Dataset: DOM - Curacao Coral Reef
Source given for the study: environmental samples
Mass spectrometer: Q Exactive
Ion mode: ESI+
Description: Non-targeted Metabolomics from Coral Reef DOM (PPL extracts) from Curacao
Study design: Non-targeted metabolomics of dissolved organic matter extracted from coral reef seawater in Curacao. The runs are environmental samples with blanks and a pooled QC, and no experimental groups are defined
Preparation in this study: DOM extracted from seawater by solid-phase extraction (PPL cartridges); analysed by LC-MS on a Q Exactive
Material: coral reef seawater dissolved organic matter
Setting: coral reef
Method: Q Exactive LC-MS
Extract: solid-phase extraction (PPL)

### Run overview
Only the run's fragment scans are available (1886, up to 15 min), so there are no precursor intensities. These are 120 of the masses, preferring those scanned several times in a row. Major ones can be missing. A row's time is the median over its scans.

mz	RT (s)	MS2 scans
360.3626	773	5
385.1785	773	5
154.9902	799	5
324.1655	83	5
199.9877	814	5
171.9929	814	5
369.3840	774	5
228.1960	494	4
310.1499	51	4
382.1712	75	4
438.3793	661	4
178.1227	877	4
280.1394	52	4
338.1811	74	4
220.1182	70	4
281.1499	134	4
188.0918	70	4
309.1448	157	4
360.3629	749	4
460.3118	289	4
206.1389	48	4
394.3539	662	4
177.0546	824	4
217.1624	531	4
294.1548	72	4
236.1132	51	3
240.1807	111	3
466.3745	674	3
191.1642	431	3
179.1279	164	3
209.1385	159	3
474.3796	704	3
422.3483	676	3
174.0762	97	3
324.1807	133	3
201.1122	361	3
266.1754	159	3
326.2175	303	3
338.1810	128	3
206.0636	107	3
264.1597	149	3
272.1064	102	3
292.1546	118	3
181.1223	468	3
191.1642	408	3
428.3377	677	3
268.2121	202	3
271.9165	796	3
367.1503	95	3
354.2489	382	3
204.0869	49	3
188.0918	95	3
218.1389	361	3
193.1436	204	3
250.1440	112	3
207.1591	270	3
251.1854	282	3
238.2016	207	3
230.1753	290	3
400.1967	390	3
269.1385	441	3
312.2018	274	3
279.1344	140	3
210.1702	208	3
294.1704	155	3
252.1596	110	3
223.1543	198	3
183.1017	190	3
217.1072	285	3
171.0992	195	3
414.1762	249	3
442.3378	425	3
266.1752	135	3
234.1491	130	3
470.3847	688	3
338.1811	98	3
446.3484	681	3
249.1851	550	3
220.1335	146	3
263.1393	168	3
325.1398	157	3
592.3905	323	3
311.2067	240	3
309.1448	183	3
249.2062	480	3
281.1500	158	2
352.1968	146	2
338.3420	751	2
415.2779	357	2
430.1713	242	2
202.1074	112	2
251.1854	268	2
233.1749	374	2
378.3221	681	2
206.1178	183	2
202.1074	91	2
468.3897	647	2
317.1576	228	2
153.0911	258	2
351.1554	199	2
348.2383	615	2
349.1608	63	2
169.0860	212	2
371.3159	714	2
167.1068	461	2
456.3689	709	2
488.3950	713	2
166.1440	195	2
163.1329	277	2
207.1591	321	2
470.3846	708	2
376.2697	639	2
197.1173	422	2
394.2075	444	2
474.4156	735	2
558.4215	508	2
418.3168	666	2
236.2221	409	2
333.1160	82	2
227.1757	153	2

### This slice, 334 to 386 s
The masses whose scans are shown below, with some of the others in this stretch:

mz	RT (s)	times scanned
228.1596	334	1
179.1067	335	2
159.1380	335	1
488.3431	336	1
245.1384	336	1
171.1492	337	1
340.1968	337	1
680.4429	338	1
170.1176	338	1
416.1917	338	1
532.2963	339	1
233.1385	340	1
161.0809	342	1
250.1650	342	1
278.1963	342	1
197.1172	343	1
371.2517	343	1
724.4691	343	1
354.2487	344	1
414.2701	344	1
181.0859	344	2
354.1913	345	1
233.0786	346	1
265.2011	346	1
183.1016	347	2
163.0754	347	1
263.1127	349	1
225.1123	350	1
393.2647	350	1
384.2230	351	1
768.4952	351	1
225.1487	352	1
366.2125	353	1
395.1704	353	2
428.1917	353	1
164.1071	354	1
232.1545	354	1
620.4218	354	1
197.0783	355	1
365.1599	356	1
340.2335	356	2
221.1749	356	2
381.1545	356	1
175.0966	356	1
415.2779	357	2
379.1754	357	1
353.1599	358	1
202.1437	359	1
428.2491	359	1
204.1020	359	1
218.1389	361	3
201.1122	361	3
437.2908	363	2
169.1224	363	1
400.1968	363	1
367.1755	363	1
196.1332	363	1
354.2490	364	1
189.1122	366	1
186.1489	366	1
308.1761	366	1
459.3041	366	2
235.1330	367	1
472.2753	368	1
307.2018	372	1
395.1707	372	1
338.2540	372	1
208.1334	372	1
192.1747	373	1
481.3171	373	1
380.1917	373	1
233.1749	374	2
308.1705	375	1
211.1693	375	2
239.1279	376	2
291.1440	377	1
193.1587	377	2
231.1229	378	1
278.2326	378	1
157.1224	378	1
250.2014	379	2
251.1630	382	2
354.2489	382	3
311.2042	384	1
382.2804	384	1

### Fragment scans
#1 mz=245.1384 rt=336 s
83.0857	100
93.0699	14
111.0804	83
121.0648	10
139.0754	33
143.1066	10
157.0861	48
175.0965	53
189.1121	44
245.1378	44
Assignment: C12H21O5+; most likely C12H20O5 as [M+H]+. No structure assigned. (p = 0.85).
Annotated peaks:
- m/z 83.0857 C6H11+
- m/z 93.0699 C7H9+
- m/z 111.0804 C7H11O+
- m/z 121.0648 C8H9O+
- m/z 139.0754 C8H11O2+
- m/z 143.1066 C8H15O2+
- m/z 157.0861 C8H13O3+
- m/z 175.0965 C8H15O4+
- m/z 189.1121 C9H17O4+
- m/z 245.1378 C12H21O5+ (precursor)

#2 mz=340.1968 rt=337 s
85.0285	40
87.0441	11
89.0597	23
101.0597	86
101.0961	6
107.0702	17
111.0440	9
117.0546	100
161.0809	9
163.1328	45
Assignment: C14H30NO8+; most likely C14H26O8 as [M+NH4]+. No structure assigned. (p = 0.88).
Annotated peaks:
- m/z 85.0285 C4H5O2+
- m/z 87.0441 C4H7O2+
- m/z 89.0597 C4H9O2+
- m/z 101.0597 C5H9O2+
- m/z 101.0961 C6H13O+
- m/z 107.0702 C4H11O3+
- m/z 111.0440 C6H7O2+
- m/z 117.0546 C5H9O3+
- m/z 161.0809 C7H13O4+
- m/z 163.1328 C8H19O3+
Chance of each structure for C14H26O8 [M+NH4]+:
- COC(=O)COCCOCCOCCOCCOCC(C)=O (in silico), p=13%
- COC(=O)CCOCCOCCOCCOCCC(=O)OC, p=3%
- O=CCCOCCOCCOCCOCCOCCC(=O)O, p=3%
- not listed, p=81%

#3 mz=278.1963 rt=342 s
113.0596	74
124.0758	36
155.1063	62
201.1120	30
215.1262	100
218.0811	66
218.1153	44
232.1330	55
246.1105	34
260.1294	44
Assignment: Ion formula probably C13H28NO5+. This spectrum alone may not be enough to confirm it.

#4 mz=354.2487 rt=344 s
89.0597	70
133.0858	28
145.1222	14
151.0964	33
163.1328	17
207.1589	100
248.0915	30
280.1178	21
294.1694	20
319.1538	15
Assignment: Ion formula probably C16H36NO7+. (p = 0.57).
Annotated peaks:
- m/z 89.0597 C4H9O2+
- m/z 133.0858 C6H13O3+
- m/z 145.1222 C8H17O2+
- m/z 151.0964 C6H15O4+
- m/z 163.1328 C8H19O3+
- m/z 207.1589 C10H23O4+

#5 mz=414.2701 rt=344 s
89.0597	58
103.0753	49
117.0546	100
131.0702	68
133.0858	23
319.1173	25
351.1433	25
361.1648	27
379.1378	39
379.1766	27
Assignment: Ion formula probably C18H40NO9+. This spectrum alone may not be enough to confirm it. Some main peaks are unassigned, so the spectrum may be mixed.

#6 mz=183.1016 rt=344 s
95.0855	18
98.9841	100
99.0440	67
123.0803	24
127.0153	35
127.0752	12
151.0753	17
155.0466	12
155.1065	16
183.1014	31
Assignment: Ion formula C10H15O3+; adduct and structure open. (p = 0.99).
Annotated peaks:
- m/z 95.0855 C7H11+
- m/z 99.0440 C5H7O2+
- m/z 123.0803 C8H11O+
- m/z 127.0752 C7H11O2+
- m/z 151.0753 C9H11O2+
- m/z 155.1065 C9H15O2+
- m/z 183.1014 C10H15O3+ (precursor)

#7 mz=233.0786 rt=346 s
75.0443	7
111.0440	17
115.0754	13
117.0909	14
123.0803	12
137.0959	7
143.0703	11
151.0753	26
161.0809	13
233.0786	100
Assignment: C11H14NaO4+; most likely C11H14O4 as [M+Na]+. No structure assigned. (p = 0.76).
Annotated peaks:
- m/z 75.0443 C3H7O2+
- m/z 111.0440 C6H7O2+
- m/z 115.0754 C6H11O2+
- m/z 123.0803 C8H11O+
- m/z 137.0959 C9H13O+
- m/z 143.0703 C7H11O3+
- m/z 151.0753 C9H11O2+
- m/z 161.0809 C7H13O4+
- m/z 233.0786 C11H14NaO4+ (precursor)

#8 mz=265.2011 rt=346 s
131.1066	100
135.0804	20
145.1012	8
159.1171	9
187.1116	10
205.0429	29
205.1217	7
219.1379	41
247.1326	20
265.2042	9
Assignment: Low-mass fragments fit 131.1066 C7H15O2+.

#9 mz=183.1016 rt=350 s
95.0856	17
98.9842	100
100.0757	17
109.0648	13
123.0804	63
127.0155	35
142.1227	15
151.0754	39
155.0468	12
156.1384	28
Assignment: Ion formula C10H15O3+; adduct and structure open. Some main peaks are unassigned, so the spectrum may be mixed.

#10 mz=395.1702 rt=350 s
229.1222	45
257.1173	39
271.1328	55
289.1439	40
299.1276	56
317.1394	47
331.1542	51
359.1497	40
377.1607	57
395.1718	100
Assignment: C20H27O8+; most likely C20H26O8 as [M+H]+. No structure assigned. (p = 0.96).
Annotated peaks:
- m/z 229.1222 C15H17O2+
- m/z 257.1173 C16H17O3+
- m/z 271.1328 C17H19O3+
- m/z 289.1439 C17H21O4+
- m/z 299.1276 C18H19O4+
- m/z 331.1542 C19H23O5+
- m/z 359.1497 C20H23O6+
- m/z 395.1718 C20H27O8+ (precursor)

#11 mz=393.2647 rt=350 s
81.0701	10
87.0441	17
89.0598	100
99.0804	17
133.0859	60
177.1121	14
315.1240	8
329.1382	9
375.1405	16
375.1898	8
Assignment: Ion formula probably C23H37O5+. (p = 0.70).
Annotated peaks:
- m/z 81.0701 C6H9+
- m/z 87.0441 C4H7O2+
- m/z 99.0804 C6H11O+

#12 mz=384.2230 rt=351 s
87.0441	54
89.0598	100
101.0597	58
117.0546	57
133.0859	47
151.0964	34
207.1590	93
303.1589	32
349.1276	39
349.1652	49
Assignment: C16H34NO9+; most likely C16H30O9 as [M+NH4]+. No structure assigned. This scan alone may not settle the call. (p = 0.88).
Annotated peaks:
- m/z 87.0441 C4H7O2+
- m/z 89.0598 C4H9O2+
- m/z 101.0597 C5H9O2+
- m/z 117.0546 C5H9O3+
- m/z 133.0859 C6H13O3+
- m/z 151.0964 C6H15O4+
- m/z 207.1590 C10H23O4+
Chance of each structure for C16H30O9 [M+NH4]+:
- CCOC(=O)CCOCCOCCOCCOCCOCC(=O)OC, p=8%
- COC(=O)COCCOCCOCCOCCOCCOCC(C)=O (in silico), p=4%
- not listed, p=88%

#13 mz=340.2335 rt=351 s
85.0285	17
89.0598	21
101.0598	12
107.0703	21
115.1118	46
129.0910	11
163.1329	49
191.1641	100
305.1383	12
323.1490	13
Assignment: C15H34NO7+; most likely C15H30O7 as [M+NH4]+. No structure assigned. This scan alone may not settle the call. (p = 0.89).
Annotated peaks:
- m/z 85.0285 C4H5O2+
- m/z 89.0598 C4H9O2+
- m/z 101.0598 C5H9O2+
- m/z 107.0703 C4H11O3+
- m/z 115.1118 C7H15O+
- m/z 129.0910 C7H13O2+
- m/z 163.1329 C8H19O3+
- m/z 191.1641 C10H23O3+

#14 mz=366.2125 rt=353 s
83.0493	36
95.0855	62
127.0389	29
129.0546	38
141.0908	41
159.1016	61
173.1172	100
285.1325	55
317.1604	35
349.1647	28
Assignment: Ion formula probably C16H32NO8+. (p = 0.79).
Annotated peaks:
- m/z 83.0493 C5H7O+
- m/z 95.0855 C7H11+
- m/z 127.0389 C6H7O3+
- m/z 129.0546 C6H9O3+
- m/z 141.0908 C8H13O2+
- m/z 159.1016 C8H15O3+
- m/z 173.1172 C9H17O3+
- m/z 285.1325 C14H21O6+
- m/z 317.1604 C15H25O7+

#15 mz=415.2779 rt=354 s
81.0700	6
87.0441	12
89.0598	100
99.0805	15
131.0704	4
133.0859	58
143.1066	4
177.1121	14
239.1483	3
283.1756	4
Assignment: Low-mass fragments fit 133.0859 C6H13O3+, 99.0805 C6H11O+, 89.0598 C4H9O2+, 87.0441 C4H7O2+, 81.0700 C6H9+.

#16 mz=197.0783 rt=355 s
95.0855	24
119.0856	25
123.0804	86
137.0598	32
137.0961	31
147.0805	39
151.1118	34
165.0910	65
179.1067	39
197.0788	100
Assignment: Ion formula probably C8H14NaO4+. This scan alone may not settle the call. (p = 0.86).
Annotated peaks:
- m/z 95.0855 C7H11+
- m/z 123.0804 C8H11O+
- m/z 137.0598 C8H9O2+
- m/z 197.0788 C8H14NaO4+ (precursor)

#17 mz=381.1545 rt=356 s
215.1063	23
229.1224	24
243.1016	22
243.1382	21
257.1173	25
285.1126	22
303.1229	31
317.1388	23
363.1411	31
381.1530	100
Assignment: C19H25O8+; most likely C19H24O8 as [M+H]+. No structure assigned. (p = 0.91).
Annotated peaks:
- m/z 215.1063 C14H15O2+
- m/z 229.1224 C15H17O2+
- m/z 243.1016 C15H15O3+
- m/z 243.1382 C16H19O2+
- m/z 257.1173 C16H17O3+
- m/z 285.1126 C17H17O4+
- m/z 303.1229 C17H19O5+
- m/z 317.1388 C18H21O5+
- m/z 381.1530 C19H25O8+ (precursor)

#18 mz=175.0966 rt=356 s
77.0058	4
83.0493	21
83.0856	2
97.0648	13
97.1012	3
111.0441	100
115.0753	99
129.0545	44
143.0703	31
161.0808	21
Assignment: Likely Dimethyl adipate, COC(=O)CCCCC(=O)OC (C8H14O4, [M+H]+). (p = 0.75). Class: Fatty Acyls.
Annotated peaks:
- m/z 83.0493 C5H7O+
- m/z 97.0648 C6H9O+
- m/z 111.0441 C6H7O2+
- m/z 115.0753 C6H11O2+ (piece *CCCCC(=O)OC)
- m/z 129.0545 C6H9O3+
- m/z 143.0703 C7H11O3+
- m/z 161.0808 C7H13O4+
Chance of each structure for C8H14O4 [M+H]+:
- Dimethyl adipate, COC(=O)CCCCC(=O)OC, p=75%
- not listed, p=25%

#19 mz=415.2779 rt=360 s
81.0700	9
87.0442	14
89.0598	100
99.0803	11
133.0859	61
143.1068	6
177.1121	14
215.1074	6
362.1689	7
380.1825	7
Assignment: Low-mass fragments fit 143.1068 C8H15O2+, 133.0859 C6H13O3+, 99.0803 C6H11O+, 89.0598 C4H9O2+, 87.0442 C4H7O2+, 81.0700 C6H9+.

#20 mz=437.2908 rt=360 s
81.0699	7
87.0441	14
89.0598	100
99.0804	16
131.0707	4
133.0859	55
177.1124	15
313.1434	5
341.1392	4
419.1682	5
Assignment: Ion formula probably C25H41O6+. (p = 0.66).
Annotated peaks:
- m/z 81.0699 C6H9+
- m/z 87.0441 C4H7O2+
- m/z 99.0804 C6H11O+
- m/z 131.0707 C6H11O3+

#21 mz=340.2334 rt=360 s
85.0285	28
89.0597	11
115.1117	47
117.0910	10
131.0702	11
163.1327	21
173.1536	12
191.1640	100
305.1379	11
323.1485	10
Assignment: Ion formula probably C15H34NO7+. This ion alone may not settle the call. (p = 0.85).
Annotated peaks:
- m/z 85.0285 C4H5O2+
- m/z 89.0597 C4H9O2+
- m/z 115.1117 C7H15O+
- m/z 117.0910 C6H13O2+
- m/z 131.0702 C6H11O3+
- m/z 163.1327 C8H19O3+
- m/z 173.1536 C10H21O2+
- m/z 191.1640 C10H23O3+

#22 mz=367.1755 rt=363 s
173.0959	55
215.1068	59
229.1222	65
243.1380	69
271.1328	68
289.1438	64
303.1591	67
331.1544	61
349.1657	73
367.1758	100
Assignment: C19H27O7+; most likely C19H26O7 as [M+H]+. No structure assigned. (p = 0.95).
Annotated peaks:
- m/z 173.0959 C12H13O+
- m/z 215.1068 C14H15O2+
- m/z 229.1222 C15H17O2+
- m/z 243.1380 C16H19O2+
- m/z 271.1328 C17H19O3+
- m/z 289.1438 C17H21O4+
- m/z 303.1591 C18H23O4+
- m/z 331.1544 C19H23O5+
- m/z 367.1758 C19H27O7+ (precursor)

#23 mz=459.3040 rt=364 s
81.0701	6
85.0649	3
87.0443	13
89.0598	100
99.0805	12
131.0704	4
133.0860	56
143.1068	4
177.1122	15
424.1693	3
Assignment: Low-mass fragments fit 133.0860 C6H13O3+, 99.0805 C6H11O+, 89.0598 C4H9O2+, 87.0443 C4H7O2+, 81.0701 C6H9+.

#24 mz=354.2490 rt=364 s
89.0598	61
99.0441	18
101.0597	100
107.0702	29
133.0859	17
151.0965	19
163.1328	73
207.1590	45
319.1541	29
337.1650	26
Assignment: Ion formula probably C16H36NO7+. (p = 0.52).
Annotated peaks:
- m/z 89.0598 C4H9O2+
- m/z 99.0441 C5H7O2+
- m/z 101.0597 C5H9O2+
- m/z 107.0702 C4H11O3+
- m/z 133.0859 C6H13O3+
- m/z 151.0965 C6H15O4+
- m/z 163.1328 C8H19O3+
- m/z 207.1590 C10H23O4+

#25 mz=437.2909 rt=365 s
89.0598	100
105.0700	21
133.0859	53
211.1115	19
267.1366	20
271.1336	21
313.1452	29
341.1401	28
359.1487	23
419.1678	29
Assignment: Ion formula probably C25H41O6+.

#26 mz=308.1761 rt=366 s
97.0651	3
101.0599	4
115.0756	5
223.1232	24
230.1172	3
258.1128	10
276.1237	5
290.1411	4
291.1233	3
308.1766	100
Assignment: Ion formula probably C19H22N3O+.

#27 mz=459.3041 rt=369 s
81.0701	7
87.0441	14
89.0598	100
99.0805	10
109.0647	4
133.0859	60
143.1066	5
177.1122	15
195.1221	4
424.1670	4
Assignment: Low-mass fragments fit 133.0859 C6H13O3+, 99.0805 C6H11O+, 89.0598 C4H9O2+, 87.0441 C4H7O2+, 81.0701 C6H9+.

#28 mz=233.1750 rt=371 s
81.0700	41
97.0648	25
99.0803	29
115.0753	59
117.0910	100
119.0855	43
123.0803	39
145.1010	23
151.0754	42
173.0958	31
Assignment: Ion formula probably C12H25O4+. (p = 0.82).
Annotated peaks:
- m/z 81.0700 C6H9+
- m/z 97.0648 C6H9O+
- m/z 99.0803 C6H11O+
- m/z 115.0753 C6H11O2+
- m/z 117.0910 C6H13O2+
- m/z 119.0855 C9H11+
- m/z 123.0803 C8H11O+
- m/z 145.1010 C11H13+

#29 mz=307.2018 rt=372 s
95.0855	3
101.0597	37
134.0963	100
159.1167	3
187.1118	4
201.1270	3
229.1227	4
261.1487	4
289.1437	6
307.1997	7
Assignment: Ion formula probably C17H27N2O3+. (p = 0.56).
Annotated peaks:
- m/z 101.0597 C5H9O2+
- m/z 134.0963 C9H12N+
- m/z 307.1997 C17H27N2O3+ (precursor)

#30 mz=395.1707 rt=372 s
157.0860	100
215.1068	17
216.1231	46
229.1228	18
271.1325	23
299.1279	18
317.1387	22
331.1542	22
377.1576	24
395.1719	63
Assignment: C20H27O8+; most likely C20H26O8 as [M+H]+. No structure assigned. (p = 0.84).
Annotated peaks:
- m/z 157.0860 C8H13O3+
- m/z 215.1068 C14H15O2+
- m/z 229.1228 C15H17O2+
- m/z 271.1325 C17H19O3+
- m/z 299.1279 C18H19O4+
- m/z 317.1387 C18H21O5+
- m/z 331.1542 C19H23O5+
- m/z 395.1719 C20H27O8+ (precursor)

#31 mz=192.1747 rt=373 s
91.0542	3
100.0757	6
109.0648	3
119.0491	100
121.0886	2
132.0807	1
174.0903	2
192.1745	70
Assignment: Ion formula probably C13H22N+.

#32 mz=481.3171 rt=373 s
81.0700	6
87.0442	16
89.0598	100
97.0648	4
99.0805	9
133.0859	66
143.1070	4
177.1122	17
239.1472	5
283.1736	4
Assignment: Low-mass fragments fit 133.0859 C6H13O3+, 99.0805 C6H11O+, 89.0598 C4H9O2+, 87.0442 C4H7O2+, 81.0700 C6H9+. Ranked ion formulas (unconfirmed): C27H45O7+, score 0.45.

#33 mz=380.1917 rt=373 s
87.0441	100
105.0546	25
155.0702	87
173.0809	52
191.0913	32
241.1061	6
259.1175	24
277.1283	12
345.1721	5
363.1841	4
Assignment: Likely CC(O)CC(=O)OC(C)CC(=O)OC(C)CC(=O)OC(C)CC(=O)O (C16H26O9, [M+NH4]+). (p = 0.71). Class: Carboxylic acids and derivatives.
Annotated peaks:
- m/z 87.0441 C4H7O2+
- m/z 105.0546 C4H9O3+
- m/z 155.0702 C8H11O3+
- m/z 173.0809 C8H13O4+
- m/z 191.0913 C8H15O5+
- m/z 259.1175 C12H19O6+
- m/z 277.1283 C12H21O7+
Chance of each structure for C16H26O9 [M+NH4]+:
- CC(O)CC(=O)OC(C)CC(=O)OC(C)CC(=O)OC(C)CC(=O)O, p=71%
- not listed, p=29%

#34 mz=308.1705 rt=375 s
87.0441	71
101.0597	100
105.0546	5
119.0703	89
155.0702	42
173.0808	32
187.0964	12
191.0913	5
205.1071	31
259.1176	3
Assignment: Tentatively COC(=O)CC(C)OC(=O)CC(C)OC(=O)CC(C)O (C13H22O7, [M+NH4]+). (p = 0.51). Class: Carboxylic acids and derivatives.
Annotated peaks:
- m/z 87.0441 C4H7O2+
- m/z 101.0597 C5H9O2+
- m/z 105.0546 C4H9O3+
- m/z 119.0703 C5H11O3+
- m/z 155.0702 C8H11O3+
- m/z 173.0808 C8H13O4+
- m/z 187.0964 C9H15O4+
- m/z 191.0913 C8H15O5+
- m/z 205.1071 C9H17O5+
Chance of each structure for C13H22O7 [M+NH4]+:
- COC(=O)CC(C)OC(=O)CC(C)OC(=O)CC(C)O, p=51%
- not listed, p=49%

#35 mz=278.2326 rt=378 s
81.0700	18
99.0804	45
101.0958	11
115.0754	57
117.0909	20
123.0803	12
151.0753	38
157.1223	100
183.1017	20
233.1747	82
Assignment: C14H32NO4+; most likely C14H28O4 as [M+NH4]+. No structure assigned. This scan alone may not settle the call. (p = 0.70).
Annotated peaks:
- m/z 81.0700 C6H9+
- m/z 99.0804 C6H11O+
- m/z 101.0958 C6H13O+
- m/z 115.0754 C6H11O2+
- m/z 117.0909 C6H13O2+
- m/z 123.0803 C8H11O+
- m/z 233.1747 C12H25O4+

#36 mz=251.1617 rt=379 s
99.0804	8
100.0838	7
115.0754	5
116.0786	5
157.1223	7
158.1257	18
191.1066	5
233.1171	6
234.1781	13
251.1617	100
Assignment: Ion formula C13H24NaO3+; adduct and structure open. This ion alone may not settle the call.

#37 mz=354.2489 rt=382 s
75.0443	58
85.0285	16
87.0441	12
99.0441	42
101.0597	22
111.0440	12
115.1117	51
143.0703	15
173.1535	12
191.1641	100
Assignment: C16H36NO7+; most likely C16H32O7 as [M+NH4]+. No structure assigned. (p = 0.89).
Annotated peaks:
- m/z 75.0443 C3H7O2+
- m/z 85.0285 C4H5O2+
- m/z 87.0441 C4H7O2+
- m/z 99.0441 C5H7O2+
- m/z 101.0597 C5H9O2+
- m/z 111.0440 C6H7O2+
- m/z 115.1117 C7H15O+
- m/z 143.0703 C7H11O3+
- m/z 173.1535 C10H21O2+
- m/z 191.1641 C10H23O3+

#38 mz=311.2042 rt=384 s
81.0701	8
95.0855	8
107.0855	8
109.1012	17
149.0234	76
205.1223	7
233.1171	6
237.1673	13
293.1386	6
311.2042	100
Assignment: Low-mass fragments fit 109.1012 C8H13+, 107.0855 C8H11+, 95.0855 C7H11+, 81.0701 C6H9+.

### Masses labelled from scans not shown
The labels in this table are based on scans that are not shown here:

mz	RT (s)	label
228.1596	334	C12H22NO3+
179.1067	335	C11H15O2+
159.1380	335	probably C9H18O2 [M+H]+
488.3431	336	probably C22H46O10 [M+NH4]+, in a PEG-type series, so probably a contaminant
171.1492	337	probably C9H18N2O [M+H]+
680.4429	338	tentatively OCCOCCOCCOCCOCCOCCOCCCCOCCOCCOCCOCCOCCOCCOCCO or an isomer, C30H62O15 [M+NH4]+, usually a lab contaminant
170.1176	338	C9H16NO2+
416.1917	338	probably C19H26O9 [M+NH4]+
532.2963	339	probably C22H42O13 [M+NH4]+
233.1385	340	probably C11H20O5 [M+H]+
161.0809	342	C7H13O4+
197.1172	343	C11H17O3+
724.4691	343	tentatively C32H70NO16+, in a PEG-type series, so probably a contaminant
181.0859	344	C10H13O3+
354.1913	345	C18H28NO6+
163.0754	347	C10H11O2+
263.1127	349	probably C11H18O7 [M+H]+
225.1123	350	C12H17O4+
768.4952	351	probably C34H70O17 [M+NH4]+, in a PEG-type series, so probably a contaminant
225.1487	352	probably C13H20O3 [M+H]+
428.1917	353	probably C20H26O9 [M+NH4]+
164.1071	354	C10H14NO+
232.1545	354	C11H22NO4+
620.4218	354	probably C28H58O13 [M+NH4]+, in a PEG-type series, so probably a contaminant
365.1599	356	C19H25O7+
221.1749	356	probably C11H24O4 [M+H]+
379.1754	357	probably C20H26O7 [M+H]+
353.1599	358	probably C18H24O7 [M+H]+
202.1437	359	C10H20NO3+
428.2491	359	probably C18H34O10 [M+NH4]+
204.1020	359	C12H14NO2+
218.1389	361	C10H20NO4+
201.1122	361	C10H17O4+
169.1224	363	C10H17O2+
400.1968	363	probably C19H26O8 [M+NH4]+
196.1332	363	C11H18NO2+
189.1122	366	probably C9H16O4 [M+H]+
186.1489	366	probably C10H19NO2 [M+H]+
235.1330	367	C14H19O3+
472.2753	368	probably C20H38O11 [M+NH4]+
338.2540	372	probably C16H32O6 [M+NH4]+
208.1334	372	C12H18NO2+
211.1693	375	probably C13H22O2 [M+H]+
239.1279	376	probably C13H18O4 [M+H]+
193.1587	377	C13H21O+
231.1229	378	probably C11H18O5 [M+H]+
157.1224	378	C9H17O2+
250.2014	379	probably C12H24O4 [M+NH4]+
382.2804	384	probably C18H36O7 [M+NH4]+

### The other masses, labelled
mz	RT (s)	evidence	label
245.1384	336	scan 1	probably C12H20O5 [M+H]+
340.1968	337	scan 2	probably C14H26O8 [M+NH4]+
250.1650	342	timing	probably [M+NH4]+ of the molecule that gives 233.1385 (C11H20O5)
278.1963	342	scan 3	tentatively C13H28NO5+
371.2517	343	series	probably a PEG-type polymer or detergent, one of a series with steps of C2H4O
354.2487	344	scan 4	tentatively C16H36NO7+
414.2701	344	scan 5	tentatively C18H40NO9+ (the spectrum may be mixed)
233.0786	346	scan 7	probably C11H14O4 [M+Na]+
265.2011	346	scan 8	unassigned
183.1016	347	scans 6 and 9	C10H15O3+
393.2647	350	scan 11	tentatively C23H37O5+, in a PEG-type series, so probably a contaminant
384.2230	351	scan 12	probably C16H30O9 [M+NH4]+
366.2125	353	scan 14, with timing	probably [2M+NH4]+ of the molecule that gives 175.0966 (likely Dimethyl adipate), usually a lab contaminant
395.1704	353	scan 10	probably C20H26O8 [M+H]+
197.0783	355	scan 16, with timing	probably [M+Na]+ of the molecule that gives 175.0966 (likely Dimethyl adipate), usually a lab contaminant
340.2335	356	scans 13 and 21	probably C15H30O7 [M+NH4]+
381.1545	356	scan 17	probably C19H24O8 [M+H]+
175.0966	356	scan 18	likely Dimethyl adipate, C8H14O4 [M+H]+, usually a lab contaminant
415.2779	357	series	probably a PEG-type polymer or detergent, one of a series with steps of C2H4O
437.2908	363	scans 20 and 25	tentatively C25H41O6+, in a PEG-type series, so probably a contaminant
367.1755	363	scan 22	probably C19H26O7 [M+H]+
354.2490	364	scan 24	tentatively C16H36NO7+
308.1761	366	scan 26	tentatively C19H22N3O+
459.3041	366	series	probably a PEG-type polymer or detergent, one of a series with steps of C2H4O
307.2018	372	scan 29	tentatively C17H27N2O3+
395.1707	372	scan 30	probably C20H26O8 [M+H]+
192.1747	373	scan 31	tentatively C13H22N+
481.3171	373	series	probably a PEG-type polymer or detergent, one of a series with steps of C2H4O
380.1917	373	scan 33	likely CC(O)CC(=O)OC(C)CC(=O)OC(C)CC(=O)OC(C)CC(=O)O, C16H26O9 [M+NH4]+
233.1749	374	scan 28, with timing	probably [M+H]+ of the molecule that gives 250.2014 (C12H24O4)
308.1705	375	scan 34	tentatively COC(=O)CC(C)OC(=O)CC(C)OC(=O)CC(C)O, C13H22O7 [M+NH4]+
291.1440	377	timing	probably [M+H]+ of the molecule that gives 308.1705 (tentatively COC(=O)CC(C)OC(=O)CC(C)OC(=O)CC(C)O)
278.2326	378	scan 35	probably C14H28O4 [M+NH4]+
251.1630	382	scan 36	probably C13H24NaO3+
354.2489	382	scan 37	probably C16H32O7 [M+NH4]+
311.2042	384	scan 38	unassigned

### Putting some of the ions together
- At 340 s, 2 masses probably come from one molecule, C11H20O5: 233.1385 [M+H]+ and 250.1650 [M+NH4]+.
- At 356 s, 3 masses probably come from one molecule, likely Dimethyl adipate (C8H14O4), usually a lab contaminant: 175.0966 [M+H]+, 197.0783 [M+Na]+ and 366.2125 [2M+NH4]+.
- At 375 s, 2 masses probably come from one molecule, tentatively COC(=O)CC(C)OC(=O)CC(C)OC(=O)CC(C)O (C13H22O7): 308.1705 [M+NH4]+ and 291.1440 [M+H]+.
- At 379 s, 2 masses probably come from one molecule, C12H24O4: 250.2014 [M+NH4]+ and 233.1749 [M+H]+.